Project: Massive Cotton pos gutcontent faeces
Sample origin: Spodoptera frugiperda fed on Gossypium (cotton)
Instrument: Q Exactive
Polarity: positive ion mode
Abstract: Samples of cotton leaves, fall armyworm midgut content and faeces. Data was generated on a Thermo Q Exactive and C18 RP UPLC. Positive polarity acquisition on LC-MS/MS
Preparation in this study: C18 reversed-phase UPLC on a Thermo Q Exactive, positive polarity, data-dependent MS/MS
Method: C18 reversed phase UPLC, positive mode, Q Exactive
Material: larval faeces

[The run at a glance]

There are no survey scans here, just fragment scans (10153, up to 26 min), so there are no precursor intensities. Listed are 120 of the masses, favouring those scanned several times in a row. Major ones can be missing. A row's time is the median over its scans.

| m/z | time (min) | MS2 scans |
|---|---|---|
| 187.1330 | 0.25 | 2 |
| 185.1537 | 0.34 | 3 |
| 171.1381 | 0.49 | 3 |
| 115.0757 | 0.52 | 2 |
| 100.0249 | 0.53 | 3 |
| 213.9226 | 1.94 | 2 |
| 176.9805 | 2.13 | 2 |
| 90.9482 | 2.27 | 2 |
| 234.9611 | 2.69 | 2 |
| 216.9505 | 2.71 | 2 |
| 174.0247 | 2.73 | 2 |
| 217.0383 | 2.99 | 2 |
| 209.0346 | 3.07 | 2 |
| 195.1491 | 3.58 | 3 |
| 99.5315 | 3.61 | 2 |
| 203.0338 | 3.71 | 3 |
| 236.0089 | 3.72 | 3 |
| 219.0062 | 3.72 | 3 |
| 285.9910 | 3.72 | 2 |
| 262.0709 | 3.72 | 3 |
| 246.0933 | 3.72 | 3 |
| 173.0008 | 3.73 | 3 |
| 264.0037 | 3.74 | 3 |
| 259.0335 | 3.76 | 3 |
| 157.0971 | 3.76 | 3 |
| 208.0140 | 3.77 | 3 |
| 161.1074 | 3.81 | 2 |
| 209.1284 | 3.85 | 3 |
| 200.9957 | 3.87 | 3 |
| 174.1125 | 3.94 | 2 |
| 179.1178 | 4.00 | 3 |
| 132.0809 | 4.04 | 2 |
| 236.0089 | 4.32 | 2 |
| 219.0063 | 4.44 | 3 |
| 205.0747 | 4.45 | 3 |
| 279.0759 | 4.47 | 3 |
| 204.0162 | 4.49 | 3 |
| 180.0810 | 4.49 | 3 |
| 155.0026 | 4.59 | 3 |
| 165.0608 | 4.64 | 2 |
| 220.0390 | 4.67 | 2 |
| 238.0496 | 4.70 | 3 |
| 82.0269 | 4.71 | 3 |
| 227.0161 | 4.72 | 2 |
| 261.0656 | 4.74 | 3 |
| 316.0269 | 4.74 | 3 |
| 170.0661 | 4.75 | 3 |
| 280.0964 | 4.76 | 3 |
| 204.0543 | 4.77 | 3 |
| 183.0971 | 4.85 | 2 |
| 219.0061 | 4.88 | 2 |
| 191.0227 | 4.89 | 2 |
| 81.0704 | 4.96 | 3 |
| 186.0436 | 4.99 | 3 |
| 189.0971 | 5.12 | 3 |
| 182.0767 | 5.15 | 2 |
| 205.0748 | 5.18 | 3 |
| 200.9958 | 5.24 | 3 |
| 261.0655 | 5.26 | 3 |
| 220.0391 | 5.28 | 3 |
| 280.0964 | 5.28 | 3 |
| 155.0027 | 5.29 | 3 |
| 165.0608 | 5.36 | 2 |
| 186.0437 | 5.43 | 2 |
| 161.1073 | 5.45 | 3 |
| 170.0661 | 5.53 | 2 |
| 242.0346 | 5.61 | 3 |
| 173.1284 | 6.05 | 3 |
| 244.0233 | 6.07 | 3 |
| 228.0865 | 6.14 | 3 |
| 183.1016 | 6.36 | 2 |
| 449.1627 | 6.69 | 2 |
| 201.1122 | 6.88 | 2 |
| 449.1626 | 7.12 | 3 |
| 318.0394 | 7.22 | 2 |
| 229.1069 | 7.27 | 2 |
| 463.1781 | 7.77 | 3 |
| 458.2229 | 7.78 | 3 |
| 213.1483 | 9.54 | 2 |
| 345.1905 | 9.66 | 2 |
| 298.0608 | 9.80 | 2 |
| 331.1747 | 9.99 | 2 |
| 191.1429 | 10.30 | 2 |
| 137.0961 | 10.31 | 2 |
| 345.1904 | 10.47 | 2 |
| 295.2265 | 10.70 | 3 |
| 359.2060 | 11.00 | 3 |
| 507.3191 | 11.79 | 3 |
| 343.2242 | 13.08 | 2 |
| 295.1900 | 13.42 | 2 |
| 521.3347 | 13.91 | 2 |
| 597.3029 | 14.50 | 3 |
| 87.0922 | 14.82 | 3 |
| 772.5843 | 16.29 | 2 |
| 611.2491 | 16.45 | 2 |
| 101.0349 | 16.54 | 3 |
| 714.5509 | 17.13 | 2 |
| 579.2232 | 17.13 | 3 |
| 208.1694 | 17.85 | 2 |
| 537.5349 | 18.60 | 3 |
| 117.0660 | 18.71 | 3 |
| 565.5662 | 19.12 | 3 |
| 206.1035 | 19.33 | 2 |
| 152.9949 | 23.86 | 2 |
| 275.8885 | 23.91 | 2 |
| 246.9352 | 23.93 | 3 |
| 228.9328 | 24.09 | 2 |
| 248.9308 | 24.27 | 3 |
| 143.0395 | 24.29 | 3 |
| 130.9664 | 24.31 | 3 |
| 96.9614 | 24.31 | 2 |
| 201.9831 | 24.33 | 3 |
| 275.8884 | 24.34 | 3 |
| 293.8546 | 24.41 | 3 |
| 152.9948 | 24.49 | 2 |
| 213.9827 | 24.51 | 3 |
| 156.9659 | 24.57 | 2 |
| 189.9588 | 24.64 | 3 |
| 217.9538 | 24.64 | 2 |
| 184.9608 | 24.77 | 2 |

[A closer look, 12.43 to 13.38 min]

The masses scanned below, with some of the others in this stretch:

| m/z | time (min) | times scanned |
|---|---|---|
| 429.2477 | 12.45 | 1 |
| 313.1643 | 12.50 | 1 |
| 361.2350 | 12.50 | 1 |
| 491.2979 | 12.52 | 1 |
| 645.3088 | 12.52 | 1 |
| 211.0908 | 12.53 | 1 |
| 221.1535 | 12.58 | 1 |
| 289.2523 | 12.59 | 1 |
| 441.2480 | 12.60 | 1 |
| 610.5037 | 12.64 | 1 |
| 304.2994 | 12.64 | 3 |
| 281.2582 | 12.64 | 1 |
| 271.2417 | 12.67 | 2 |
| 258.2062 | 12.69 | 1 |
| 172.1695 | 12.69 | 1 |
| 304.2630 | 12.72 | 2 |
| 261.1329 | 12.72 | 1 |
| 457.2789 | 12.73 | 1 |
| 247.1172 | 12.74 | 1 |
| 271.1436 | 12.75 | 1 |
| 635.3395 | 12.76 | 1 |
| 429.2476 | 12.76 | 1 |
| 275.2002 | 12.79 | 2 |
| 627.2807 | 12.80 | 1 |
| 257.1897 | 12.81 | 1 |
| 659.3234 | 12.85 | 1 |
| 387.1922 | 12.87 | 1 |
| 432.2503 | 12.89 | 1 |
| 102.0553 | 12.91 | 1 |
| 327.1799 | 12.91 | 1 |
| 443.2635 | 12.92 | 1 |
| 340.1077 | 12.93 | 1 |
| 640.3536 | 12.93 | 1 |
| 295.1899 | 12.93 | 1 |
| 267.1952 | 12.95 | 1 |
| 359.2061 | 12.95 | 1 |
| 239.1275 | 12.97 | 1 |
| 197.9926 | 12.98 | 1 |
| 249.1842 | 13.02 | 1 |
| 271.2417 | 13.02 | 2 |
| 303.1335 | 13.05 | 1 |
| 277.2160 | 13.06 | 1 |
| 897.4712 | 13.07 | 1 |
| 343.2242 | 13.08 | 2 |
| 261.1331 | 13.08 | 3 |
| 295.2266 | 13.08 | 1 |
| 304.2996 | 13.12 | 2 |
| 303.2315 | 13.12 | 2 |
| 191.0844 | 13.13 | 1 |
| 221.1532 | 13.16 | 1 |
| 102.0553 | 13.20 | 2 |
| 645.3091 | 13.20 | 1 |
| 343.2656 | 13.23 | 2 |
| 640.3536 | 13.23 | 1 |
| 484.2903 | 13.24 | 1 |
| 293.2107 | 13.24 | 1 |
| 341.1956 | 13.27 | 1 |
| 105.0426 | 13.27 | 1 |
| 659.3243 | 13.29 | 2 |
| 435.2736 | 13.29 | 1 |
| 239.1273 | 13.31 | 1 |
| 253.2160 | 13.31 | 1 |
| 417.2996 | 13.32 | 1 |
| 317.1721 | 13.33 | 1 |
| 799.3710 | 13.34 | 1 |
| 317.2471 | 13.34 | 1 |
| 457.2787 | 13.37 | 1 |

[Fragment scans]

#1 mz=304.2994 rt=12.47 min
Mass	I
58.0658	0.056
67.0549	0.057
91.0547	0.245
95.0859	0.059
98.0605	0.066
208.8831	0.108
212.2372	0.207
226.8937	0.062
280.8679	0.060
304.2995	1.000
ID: [M]+ of C21H38N: Benzododecinium, CCCCCCCCCCCC[N+](C)(C)Cc1ccccc1, or an isomer much like it. Likely class: Benzene and substituted derivatives.
Peaks: 58.0658 C3H8N+; 67.0549 C5H7+; 91.0547 C7H7+; 95.0859 C7H11+; 212.2372 C14H30N+ (C7H8 lost); 304.2995 C21H38N+ (precursor)

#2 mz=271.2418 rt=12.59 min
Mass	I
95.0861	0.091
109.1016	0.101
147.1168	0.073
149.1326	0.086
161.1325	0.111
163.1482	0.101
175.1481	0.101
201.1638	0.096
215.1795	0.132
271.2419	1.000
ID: Composition C20H31+; not identified further.
Peaks: 95.0861 C7H11+; 109.1016 C8H13+; 147.1168 C11H15+; 149.1326 C11H17+; 161.1325 C12H17+; 163.1482 C12H19+; 175.1481 C13H19+ (C7H12 lost); 201.1638 C15H21+ (C5H10 lost); 215.1795 C16H23+ (C4H8 lost); 271.2419 C20H31+ (precursor)

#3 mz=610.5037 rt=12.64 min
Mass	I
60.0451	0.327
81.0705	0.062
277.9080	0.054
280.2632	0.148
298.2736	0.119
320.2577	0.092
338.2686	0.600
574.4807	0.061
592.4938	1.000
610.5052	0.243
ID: Ion formula probably C36H68NO6+.
Peaks: 60.0451 C2H6NO+; 81.0705 C6H9+; 592.4938 C36H66NO5+ (H2O lost); 610.5052 C36H68NO6+ (precursor)

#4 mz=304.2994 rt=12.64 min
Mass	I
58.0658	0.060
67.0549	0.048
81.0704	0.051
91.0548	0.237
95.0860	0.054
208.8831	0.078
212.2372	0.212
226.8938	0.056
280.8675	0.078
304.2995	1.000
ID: [M]+ of C21H38N: Benzododecinium, CCCCCCCCCCCC[N+](C)(C)Cc1ccccc1, or an isomer much like it. Likely class: Benzene and substituted derivatives.
Peaks: 58.0658 C3H8N+; 67.0549 C5H7+; 81.0704 C6H9+; 91.0548 C7H7+; 95.0860 C7H11+; 212.2372 C14H30N+ (C7H8 lost); 304.2995 C21H38N+ (precursor)

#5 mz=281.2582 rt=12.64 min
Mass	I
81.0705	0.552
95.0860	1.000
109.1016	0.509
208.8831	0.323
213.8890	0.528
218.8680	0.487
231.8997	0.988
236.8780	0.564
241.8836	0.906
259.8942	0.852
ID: Low-mass fragments fit 109.1016 C8H13+, 95.0860 C7H11+, 81.0705 C6H9+.

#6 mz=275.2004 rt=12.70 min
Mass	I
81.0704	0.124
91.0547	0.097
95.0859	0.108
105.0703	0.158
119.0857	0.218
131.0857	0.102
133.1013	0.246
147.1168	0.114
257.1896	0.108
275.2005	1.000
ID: Composition C18H27O2+; not identified further. Likely class: Fatty Acyls.
Peaks: 81.0704 C6H9+; 91.0547 C7H7+; 95.0859 C7H11+; 105.0703 C8H9+; 119.0857 C9H11+; 131.0857 C10H11+; 133.1013 C10H13+; 147.1168 C11H15+; 275.2005 C18H27O2+ (precursor)

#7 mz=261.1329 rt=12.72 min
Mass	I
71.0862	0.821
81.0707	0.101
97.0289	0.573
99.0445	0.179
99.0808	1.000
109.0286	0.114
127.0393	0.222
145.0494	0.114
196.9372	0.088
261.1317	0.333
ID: Composition C12H21O6+; not identified further.
Peaks: 71.0862 C5H11+; 81.0707 C6H9+; 97.0289 C5H5O2+; 99.0445 C5H7O2+; 99.0808 C6H11O+; 109.0286 C6H5O2+; 127.0393 C6H7O3+; 145.0494 C6H9O4+; 261.1317 C12H21O6+ (precursor)

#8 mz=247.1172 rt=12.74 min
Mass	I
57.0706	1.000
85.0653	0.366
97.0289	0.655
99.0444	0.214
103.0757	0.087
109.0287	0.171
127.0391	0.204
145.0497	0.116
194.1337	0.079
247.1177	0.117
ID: Composition C11H19O6+; not identified further.
Peaks: 57.0706 C4H9+; 85.0653 C5H9O+; 97.0289 C5H5O2+; 99.0444 C5H7O2+; 103.0757 C5H11O2+; 109.0287 C6H5O2+; 127.0391 C6H7O3+; 145.0497 C6H9O4+; 247.1177 C11H19O6+ (precursor)

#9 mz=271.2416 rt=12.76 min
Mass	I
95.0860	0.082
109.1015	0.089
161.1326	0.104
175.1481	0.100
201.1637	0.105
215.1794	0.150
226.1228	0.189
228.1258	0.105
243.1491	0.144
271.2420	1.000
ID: Composition C20H31+; not identified further.
Peaks: 95.0860 C7H11+; 109.1015 C8H13+; 161.1326 C12H17+; 175.1481 C13H19+ (C7H12 lost); 201.1637 C15H21+ (C5H10 lost); 215.1794 C16H23+ (C4H8 lost); 271.2420 C20H31+ (precursor)

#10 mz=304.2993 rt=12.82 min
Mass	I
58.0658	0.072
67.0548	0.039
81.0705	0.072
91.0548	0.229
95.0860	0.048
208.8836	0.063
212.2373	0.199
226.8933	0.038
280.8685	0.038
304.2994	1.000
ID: Composition C21H38N+; not identified further. Likely class: Benzene and substituted derivatives.
Peaks: 58.0658 C3H8N+; 67.0548 C5H7+; 81.0705 C6H9+; 91.0548 C7H7+; 95.0860 C7H11+; 212.2373 C14H30N+ (C7H8 lost); 304.2994 C21H38N+ (precursor)

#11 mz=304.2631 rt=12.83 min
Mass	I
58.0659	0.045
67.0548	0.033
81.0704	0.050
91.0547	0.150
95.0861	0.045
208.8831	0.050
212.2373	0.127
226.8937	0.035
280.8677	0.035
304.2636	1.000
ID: Composition C20H34NO+; not identified further.
Peaks: 58.0659 C3H8N+; 67.0548 C5H7+; 81.0704 C6H9+; 91.0547 C7H7+; 95.0861 C7H11+; 212.2373 C14H30N+ (C6H4O lost); 304.2636 C20H34NO+ (precursor)

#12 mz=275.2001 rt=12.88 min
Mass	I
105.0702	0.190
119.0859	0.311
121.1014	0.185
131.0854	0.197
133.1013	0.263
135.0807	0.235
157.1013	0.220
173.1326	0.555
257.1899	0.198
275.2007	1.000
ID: Composition C18H27O2+; not identified further. Likely class: Prenol lipids.
Peaks: 105.0702 C8H9+; 119.0859 C9H11+; 121.1014 C9H13+; 131.0854 C10H11+; 133.1013 C10H13+; 135.0807 C9H11O+; 157.1013 C12H13+; 173.1326 C13H17+; 257.1899 C18H25O+ (H2O lost); 275.2007 C18H27O2+ (precursor)

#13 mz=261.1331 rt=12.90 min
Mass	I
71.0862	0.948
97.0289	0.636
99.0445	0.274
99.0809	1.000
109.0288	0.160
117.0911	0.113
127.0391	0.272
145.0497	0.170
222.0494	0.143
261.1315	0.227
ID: Composition C12H21O6+; not identified further.
Peaks: 71.0862 C5H11+; 97.0289 C5H5O2+; 99.0445 C5H7O2+; 99.0809 C6H11O+; 109.0288 C6H5O2+; 117.0911 C6H13O2+; 127.0391 C6H7O3+; 145.0497 C6H9O4+; 261.1315 C12H21O6+ (precursor)

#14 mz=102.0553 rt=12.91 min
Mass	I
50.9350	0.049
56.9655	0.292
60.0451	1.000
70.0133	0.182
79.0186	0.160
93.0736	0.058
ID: Composition C4H8NO2+; not identified further. Likely class: Carboxylic acids and derivatives.
Peaks: 60.0451 C2H6NO+ (C2H2O lost)

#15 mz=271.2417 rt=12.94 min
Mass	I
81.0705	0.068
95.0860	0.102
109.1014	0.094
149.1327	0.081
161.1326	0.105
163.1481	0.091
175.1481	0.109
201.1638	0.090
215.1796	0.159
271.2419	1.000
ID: Composition C20H31+; not identified further.
Peaks: 81.0705 C6H9+; 95.0860 C7H11+; 109.1014 C8H13+; 149.1327 C11H17+; 161.1326 C12H17+; 163.1481 C12H19+; 175.1481 C13H19+ (C7H12 lost); 201.1638 C15H21+ (C5H10 lost); 215.1796 C16H23+ (C4H8 lost); 271.2419 C20H31+ (precursor)

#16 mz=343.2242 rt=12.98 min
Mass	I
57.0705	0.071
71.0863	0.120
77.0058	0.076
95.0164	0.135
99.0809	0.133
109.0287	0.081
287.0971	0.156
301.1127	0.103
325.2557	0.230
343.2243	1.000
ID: Low-mass fragments fit 109.0287 C6H5O2+, 99.0809 C6H11O+, 71.0863 C5H11+, 57.0705 C4H9+.

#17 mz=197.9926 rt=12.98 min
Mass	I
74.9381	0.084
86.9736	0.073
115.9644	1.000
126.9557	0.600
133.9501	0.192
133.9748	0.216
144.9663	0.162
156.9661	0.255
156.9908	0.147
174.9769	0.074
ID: Reads as inorganic or metal-containing ion.

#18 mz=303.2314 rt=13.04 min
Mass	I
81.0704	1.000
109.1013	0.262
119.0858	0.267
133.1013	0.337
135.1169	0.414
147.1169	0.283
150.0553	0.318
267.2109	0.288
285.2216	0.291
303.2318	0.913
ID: Composition C20H31O2+; not identified further.
Peaks: 81.0704 C6H9+; 109.1013 C8H13+; 119.0858 C9H11+; 133.1013 C10H13+; 135.1169 C10H15+; 147.1169 C11H15+; 267.2109 C20H27+ (2 H2O lost); 285.2216 C20H29O+ (H2O lost); 303.2318 C20H31O2+ (precursor)

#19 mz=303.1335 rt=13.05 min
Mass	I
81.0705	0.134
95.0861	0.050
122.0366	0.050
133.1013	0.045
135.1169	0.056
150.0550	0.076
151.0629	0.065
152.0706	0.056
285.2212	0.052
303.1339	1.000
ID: Candidate ion formulas, none certain: C16H19N2O4+ 0.81. The first would be C16H18N2O4 as [M+H]+. If C16H19N2O4+: peaks explained: 152.0706 C8H10NO2+, 150.0550 C8H8NO2+, 135.1169 C10H15+, 133.1013 C10H13+, 95.0861 C7H11+, 81.0705 C6H9+.

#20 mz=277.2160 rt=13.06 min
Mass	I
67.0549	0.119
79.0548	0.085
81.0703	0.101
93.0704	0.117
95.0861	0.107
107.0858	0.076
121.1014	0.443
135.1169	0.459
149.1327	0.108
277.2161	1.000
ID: Composition C18H29O2+; not identified further. Likely class: Fatty Acyls.
Peaks: 67.0549 C5H7+; 79.0548 C6H7+; 81.0703 C6H9+; 93.0704 C7H9+; 95.0861 C7H11+; 107.0858 C8H11+; 121.1014 C9H13+; 135.1169 C10H15+; 149.1327 C11H17+; 277.2161 C18H29O2+ (precursor)

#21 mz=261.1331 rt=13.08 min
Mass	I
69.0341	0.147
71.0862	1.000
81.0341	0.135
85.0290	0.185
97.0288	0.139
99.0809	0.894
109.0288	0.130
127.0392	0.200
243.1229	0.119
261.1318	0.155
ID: Composition C12H21O6+; not identified further.
Peaks: 69.0341 C4H5O+; 71.0862 C5H11+; 81.0341 C5H5O+; 85.0290 C4H5O2+; 97.0288 C5H5O2+; 99.0809 C6H11O+; 109.0288 C6H5O2+; 127.0392 C6H7O3+; 243.1229 C12H19O5+ (H2O lost); 261.1318 C12H21O6+ (precursor)

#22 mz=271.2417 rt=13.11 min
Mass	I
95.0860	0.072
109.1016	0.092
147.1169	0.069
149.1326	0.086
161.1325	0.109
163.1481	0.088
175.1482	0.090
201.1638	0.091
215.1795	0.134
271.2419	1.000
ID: Composition C20H31+; not identified further.
Peaks: 95.0860 C7H11+; 109.1016 C8H13+; 147.1169 C11H15+; 149.1326 C11H17+; 161.1325 C12H17+; 163.1481 C12H19+; 175.1482 C13H19+ (C7H12 lost); 201.1638 C15H21+ (C5H10 lost); 215.1795 C16H23+ (C4H8 lost); 271.2419 C20H31+ (precursor)

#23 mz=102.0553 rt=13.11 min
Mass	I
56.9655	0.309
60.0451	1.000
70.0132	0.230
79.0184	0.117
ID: Composition C4H8NO2+; not identified further. Likely class: Carboxylic acids and derivatives.
Peaks: 60.0451 C2H6NO+ (C2H2O lost)

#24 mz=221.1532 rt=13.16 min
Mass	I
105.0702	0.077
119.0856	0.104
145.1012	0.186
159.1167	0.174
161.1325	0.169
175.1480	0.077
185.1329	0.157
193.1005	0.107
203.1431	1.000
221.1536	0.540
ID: Composition C14H21O2+; not identified further.
Peaks: 105.0702 C8H9+; 119.0856 C9H11+; 145.1012 C11H13+ (C3H8O2 lost); 159.1167 C12H15+ (C2H6O2 lost); 161.1325 C12H17+ (C2H4O2 lost); 175.1480 C13H19+ (CH2O2 lost); 185.1329 C14H17+ (2 H2O lost); 203.1431 C14H19O+ (H2O lost); 221.1536 C14H21O2+ (precursor)

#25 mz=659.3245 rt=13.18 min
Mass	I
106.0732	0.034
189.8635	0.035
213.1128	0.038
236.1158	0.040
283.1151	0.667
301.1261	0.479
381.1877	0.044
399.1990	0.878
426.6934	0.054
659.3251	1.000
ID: Composition C30H52NaO14+; not identified further. Likely class: Saccharolipids.
Peaks: 213.1128 C11H17O4+; 283.1151 C12H20NaO6+; 301.1261 C12H22NaO7+; 399.1990 C18H32NaO8+; 659.3251 C30H52NaO14+ (precursor)

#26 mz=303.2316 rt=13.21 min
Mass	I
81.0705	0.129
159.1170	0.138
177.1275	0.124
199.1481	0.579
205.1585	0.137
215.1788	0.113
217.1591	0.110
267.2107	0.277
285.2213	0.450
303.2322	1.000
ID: Composition C20H31O2+; not identified further.
Peaks: 81.0705 C6H9+; 159.1170 C12H15+; 177.1275 C12H17O+; 199.1481 C15H19+; 205.1585 C14H21O+ (C6H10O lost); 217.1591 C15H21O+ (C5H10O lost); 267.2107 C20H27+ (2 H2O lost); 285.2213 C20H29O+ (H2O lost); 303.2322 C20H31O2+ (precursor)

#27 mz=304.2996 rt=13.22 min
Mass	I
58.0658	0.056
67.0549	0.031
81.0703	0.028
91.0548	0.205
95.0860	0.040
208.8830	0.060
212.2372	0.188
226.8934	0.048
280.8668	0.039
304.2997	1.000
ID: [M]+ of C21H38N: Benzododecinium, CCCCCCCCCCCC[N+](C)(C)Cc1ccccc1, or an isomer much like it. Likely class: Benzene and substituted derivatives.
Peaks: 58.0658 C3H8N+; 67.0549 C5H7+; 81.0703 C6H9+; 91.0548 C7H7+; 95.0860 C7H11+; 212.2372 C14H30N+ (C7H8 lost); 304.2997 C21H38N+ (precursor)

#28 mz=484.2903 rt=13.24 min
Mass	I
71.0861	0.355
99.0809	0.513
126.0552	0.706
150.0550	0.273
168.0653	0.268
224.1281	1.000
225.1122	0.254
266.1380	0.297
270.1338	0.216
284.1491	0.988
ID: Ion formula probably C25H42NO8+.
Peaks: 71.0861 C5H11+; 99.0809 C6H11O+; 126.0552 C6H8NO2+; 150.0550 C8H8NO2+; 168.0653 C8H10NO3+; 224.1281 C12H18NO3+; 225.1122 C12H17O4+; 270.1338 C13H20NO5+; 284.1491 C14H22NO5+

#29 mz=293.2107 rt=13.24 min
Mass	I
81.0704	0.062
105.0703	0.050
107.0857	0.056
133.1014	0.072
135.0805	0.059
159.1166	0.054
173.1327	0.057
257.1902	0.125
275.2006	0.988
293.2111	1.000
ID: C18H29O3+; most likely C18H28O3 as [M+H]+. No structure assigned.
Peaks: 81.0704 C6H9+; 105.0703 C8H9+; 107.0857 C8H11+; 133.1014 C10H13+; 135.0805 C9H11O+; 159.1166 C12H15+; 173.1327 C13H17+; 257.1902 C18H25O+ (2 H2O lost); 275.2006 C18H27O2+ (H2O lost); 293.2111 C18H29O3+ (precursor)
Chance of each structure for C18H28O3 [M+H]+: 10-OPDA, CCC=CCC1C=CC(=O)C1CCCCCCCC(=O)O, p=0.07; 8-[3-oxo-2-[(E)-pent-2-enyl]cyclopenten-1-yl]octanoic acid, CCC=CCC1=C(CCCCCCCC(=O)O)CCC1=O, p=0.07; other, p=0.86

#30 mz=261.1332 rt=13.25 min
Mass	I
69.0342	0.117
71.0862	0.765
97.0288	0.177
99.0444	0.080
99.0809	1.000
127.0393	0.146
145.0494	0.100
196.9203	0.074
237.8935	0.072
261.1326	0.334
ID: Composition C12H21O6+; not identified further.
Peaks: 69.0342 C4H5O+; 71.0862 C5H11+; 97.0288 C5H5O2+; 99.0444 C5H7O2+; 99.0809 C6H11O+; 127.0393 C6H7O3+; 145.0494 C6H9O4+; 261.1326 C12H21O6+ (precursor)

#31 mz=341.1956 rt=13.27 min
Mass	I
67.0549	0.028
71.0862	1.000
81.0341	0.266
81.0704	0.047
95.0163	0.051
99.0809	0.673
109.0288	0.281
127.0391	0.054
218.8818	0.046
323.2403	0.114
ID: Ion formula probably C18H29O6+. Another ion of the same compound would help confirm this.
Peaks: 71.0862 C5H11+; 81.0341 C5H5O+; 81.0704 C6H9+; 99.0809 C6H11O+; 109.0288 C6H5O2+; 127.0391 C6H7O3+

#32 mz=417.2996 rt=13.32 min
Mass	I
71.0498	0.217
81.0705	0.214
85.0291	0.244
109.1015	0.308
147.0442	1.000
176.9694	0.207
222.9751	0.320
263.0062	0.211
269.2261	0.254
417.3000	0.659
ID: Composition C26H41O4+; not identified further.
Peaks: 71.0498 C4H7O+; 81.0705 C6H9+; 85.0291 C4H5O2+; 109.1015 C8H13+; 147.0442 C9H7O2+; 417.3000 C26H41O4+ (precursor)

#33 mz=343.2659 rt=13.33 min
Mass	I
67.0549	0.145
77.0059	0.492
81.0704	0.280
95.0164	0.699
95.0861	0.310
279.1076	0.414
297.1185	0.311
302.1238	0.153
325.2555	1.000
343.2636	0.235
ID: C20H39O2S+; most likely C20H38O2S as [M+H]+. No structure assigned.
Peaks: 67.0549 C5H7+; 77.0059 C2H5OS+; 81.0704 C6H9+; 95.0164 C2H7O2S+; 95.0861 C7H11+; 343.2636 C20H39O2S+ (precursor)
Chance of each structure for C20H38O2S [M+H]+: CCCCCC=CCC=CCCCCCCCCS(=O)CCO (in silico), p=0.18; other, p=0.82

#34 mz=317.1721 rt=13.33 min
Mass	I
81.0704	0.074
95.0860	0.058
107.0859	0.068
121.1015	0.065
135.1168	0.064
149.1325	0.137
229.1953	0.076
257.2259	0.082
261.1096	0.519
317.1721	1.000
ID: C17H26NaO4+; most likely C17H26O4 as [M+Na]+. No structure assigned.
Peaks: 81.0704 C6H9+; 95.0860 C7H11+; 107.0859 C8H11+; 121.1015 C9H13+; 135.1168 C10H15+; 149.1325 C11H17+; 261.1096 C13H18NaO4+ (C4H8 lost); 317.1721 C17H26NaO4+ (precursor)

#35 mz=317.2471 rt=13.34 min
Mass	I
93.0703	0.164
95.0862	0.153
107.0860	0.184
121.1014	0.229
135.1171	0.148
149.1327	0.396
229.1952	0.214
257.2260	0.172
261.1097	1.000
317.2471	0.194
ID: Composition C21H33O2+; not identified further.
Peaks: 93.0703 C7H9+; 95.0862 C7H11+; 107.0860 C8H11+; 121.1014 C9H13+; 135.1171 C10H15+; 149.1327 C11H17+; 229.1952 C17H25+ (C4H8O2 lost); 317.2471 C21H33O2+ (precursor)

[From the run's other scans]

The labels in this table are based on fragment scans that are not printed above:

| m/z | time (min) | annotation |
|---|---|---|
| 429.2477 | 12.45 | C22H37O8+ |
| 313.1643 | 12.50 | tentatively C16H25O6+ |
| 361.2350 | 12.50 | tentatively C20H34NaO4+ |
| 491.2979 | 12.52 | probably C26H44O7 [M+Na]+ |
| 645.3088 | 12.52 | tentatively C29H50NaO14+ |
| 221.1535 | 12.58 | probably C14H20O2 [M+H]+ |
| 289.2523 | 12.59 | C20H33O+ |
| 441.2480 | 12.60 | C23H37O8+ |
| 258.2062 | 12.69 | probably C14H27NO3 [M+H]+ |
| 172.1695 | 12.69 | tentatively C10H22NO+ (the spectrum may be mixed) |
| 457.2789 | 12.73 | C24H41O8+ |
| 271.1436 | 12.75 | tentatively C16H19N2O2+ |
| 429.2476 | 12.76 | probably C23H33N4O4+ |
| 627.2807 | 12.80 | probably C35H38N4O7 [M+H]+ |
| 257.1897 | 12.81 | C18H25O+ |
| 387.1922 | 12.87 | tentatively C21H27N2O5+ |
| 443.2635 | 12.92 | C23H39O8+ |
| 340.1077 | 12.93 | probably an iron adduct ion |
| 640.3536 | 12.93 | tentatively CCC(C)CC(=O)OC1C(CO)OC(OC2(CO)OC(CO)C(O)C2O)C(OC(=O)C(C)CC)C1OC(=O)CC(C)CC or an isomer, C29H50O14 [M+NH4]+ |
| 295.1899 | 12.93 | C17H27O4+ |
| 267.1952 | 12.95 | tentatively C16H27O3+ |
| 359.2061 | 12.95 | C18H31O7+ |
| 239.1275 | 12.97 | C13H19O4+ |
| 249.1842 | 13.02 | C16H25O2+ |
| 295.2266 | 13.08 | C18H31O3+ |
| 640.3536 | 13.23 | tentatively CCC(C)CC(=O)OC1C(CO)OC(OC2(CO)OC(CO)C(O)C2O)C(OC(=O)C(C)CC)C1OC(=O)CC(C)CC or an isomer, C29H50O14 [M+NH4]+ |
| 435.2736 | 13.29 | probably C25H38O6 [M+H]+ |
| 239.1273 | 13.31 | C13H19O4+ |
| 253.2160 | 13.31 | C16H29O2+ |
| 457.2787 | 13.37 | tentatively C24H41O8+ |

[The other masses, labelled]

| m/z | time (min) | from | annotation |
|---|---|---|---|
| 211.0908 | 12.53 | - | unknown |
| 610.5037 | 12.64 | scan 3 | tentatively C36H68NO6+ |
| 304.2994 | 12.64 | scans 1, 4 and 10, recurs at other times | Benzododecinium or an isomer, C21H38N [M]+, usually a lab contaminant (perhaps background, or a peak's tail) |
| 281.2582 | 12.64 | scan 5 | unknown |
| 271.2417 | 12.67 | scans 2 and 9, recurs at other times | C20H31+ (perhaps background, or a peak's tail) |
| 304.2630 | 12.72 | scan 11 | C20H34NO+ |
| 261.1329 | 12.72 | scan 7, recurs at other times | C12H21O6+ (perhaps background, or a peak's tail) |
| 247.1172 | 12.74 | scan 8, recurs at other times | C11H19O6+ (perhaps background, or a peak's tail) |
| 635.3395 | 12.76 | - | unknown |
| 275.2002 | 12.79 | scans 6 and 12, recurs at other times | C18H27O2+ (perhaps background, or a peak's tail) |
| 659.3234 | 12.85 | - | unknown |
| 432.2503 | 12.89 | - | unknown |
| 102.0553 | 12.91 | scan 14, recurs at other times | C4H8NO2+ (perhaps background, or a peak's tail) |
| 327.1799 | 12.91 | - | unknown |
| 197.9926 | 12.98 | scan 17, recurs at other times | probably an inorganic or metal-containing ion (perhaps background, or a peak's tail) |
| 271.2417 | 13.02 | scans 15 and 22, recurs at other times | C20H31+ (perhaps background, or a peak's tail) |
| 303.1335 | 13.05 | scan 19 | unknown |
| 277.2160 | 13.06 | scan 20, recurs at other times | C18H29O2+ (perhaps background, or a peak's tail) |
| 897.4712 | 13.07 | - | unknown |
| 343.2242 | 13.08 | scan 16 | unknown |
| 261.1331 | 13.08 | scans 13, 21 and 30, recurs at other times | C12H21O6+ (perhaps background, or a peak's tail) |
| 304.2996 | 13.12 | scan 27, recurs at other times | Benzododecinium or an isomer, C21H38N [M]+, usually a lab contaminant (perhaps background, or a peak's tail) |
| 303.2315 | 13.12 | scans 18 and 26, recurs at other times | C20H31O2+ (perhaps background, or a peak's tail) |
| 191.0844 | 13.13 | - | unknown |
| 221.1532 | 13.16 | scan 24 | C14H21O2+ |
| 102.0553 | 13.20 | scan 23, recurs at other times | C4H8NO2+ (perhaps background, or a peak's tail) |
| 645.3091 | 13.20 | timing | probably [M+Na]+ of the molecule that gives 640.3536 (C29H50O14) |
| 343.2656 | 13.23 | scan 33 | probably C20H38O2S [M+H]+ |
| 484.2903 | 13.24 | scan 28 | tentatively C25H42NO8+ |
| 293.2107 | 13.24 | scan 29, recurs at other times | probably C18H28O3 [M+H]+ (perhaps background, or a peak's tail) |
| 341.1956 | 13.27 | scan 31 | tentatively C18H29O6+ |
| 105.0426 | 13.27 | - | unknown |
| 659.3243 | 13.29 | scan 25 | C30H52NaO14+ |
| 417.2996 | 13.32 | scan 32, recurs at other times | C26H41O4+ (perhaps background, or a peak's tail) |
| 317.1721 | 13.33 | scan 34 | probably C17H26O4 [M+Na]+ |
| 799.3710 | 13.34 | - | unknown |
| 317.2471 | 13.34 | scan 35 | C21H33O2+ |

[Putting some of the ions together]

- At 13.23 min, 2 masses probably come from one molecule, tentatively CCC(C)CC(=O)OC1C(CO)OC(OC2(CO)OC(CO)C(O)C2O)C(OC(=O)C(C)CC)C1OC(=O)CC(C)CC or an isomer (C29H50O14): 640.3536 [M+NH4]+ and 645.3091 [M+Na]+.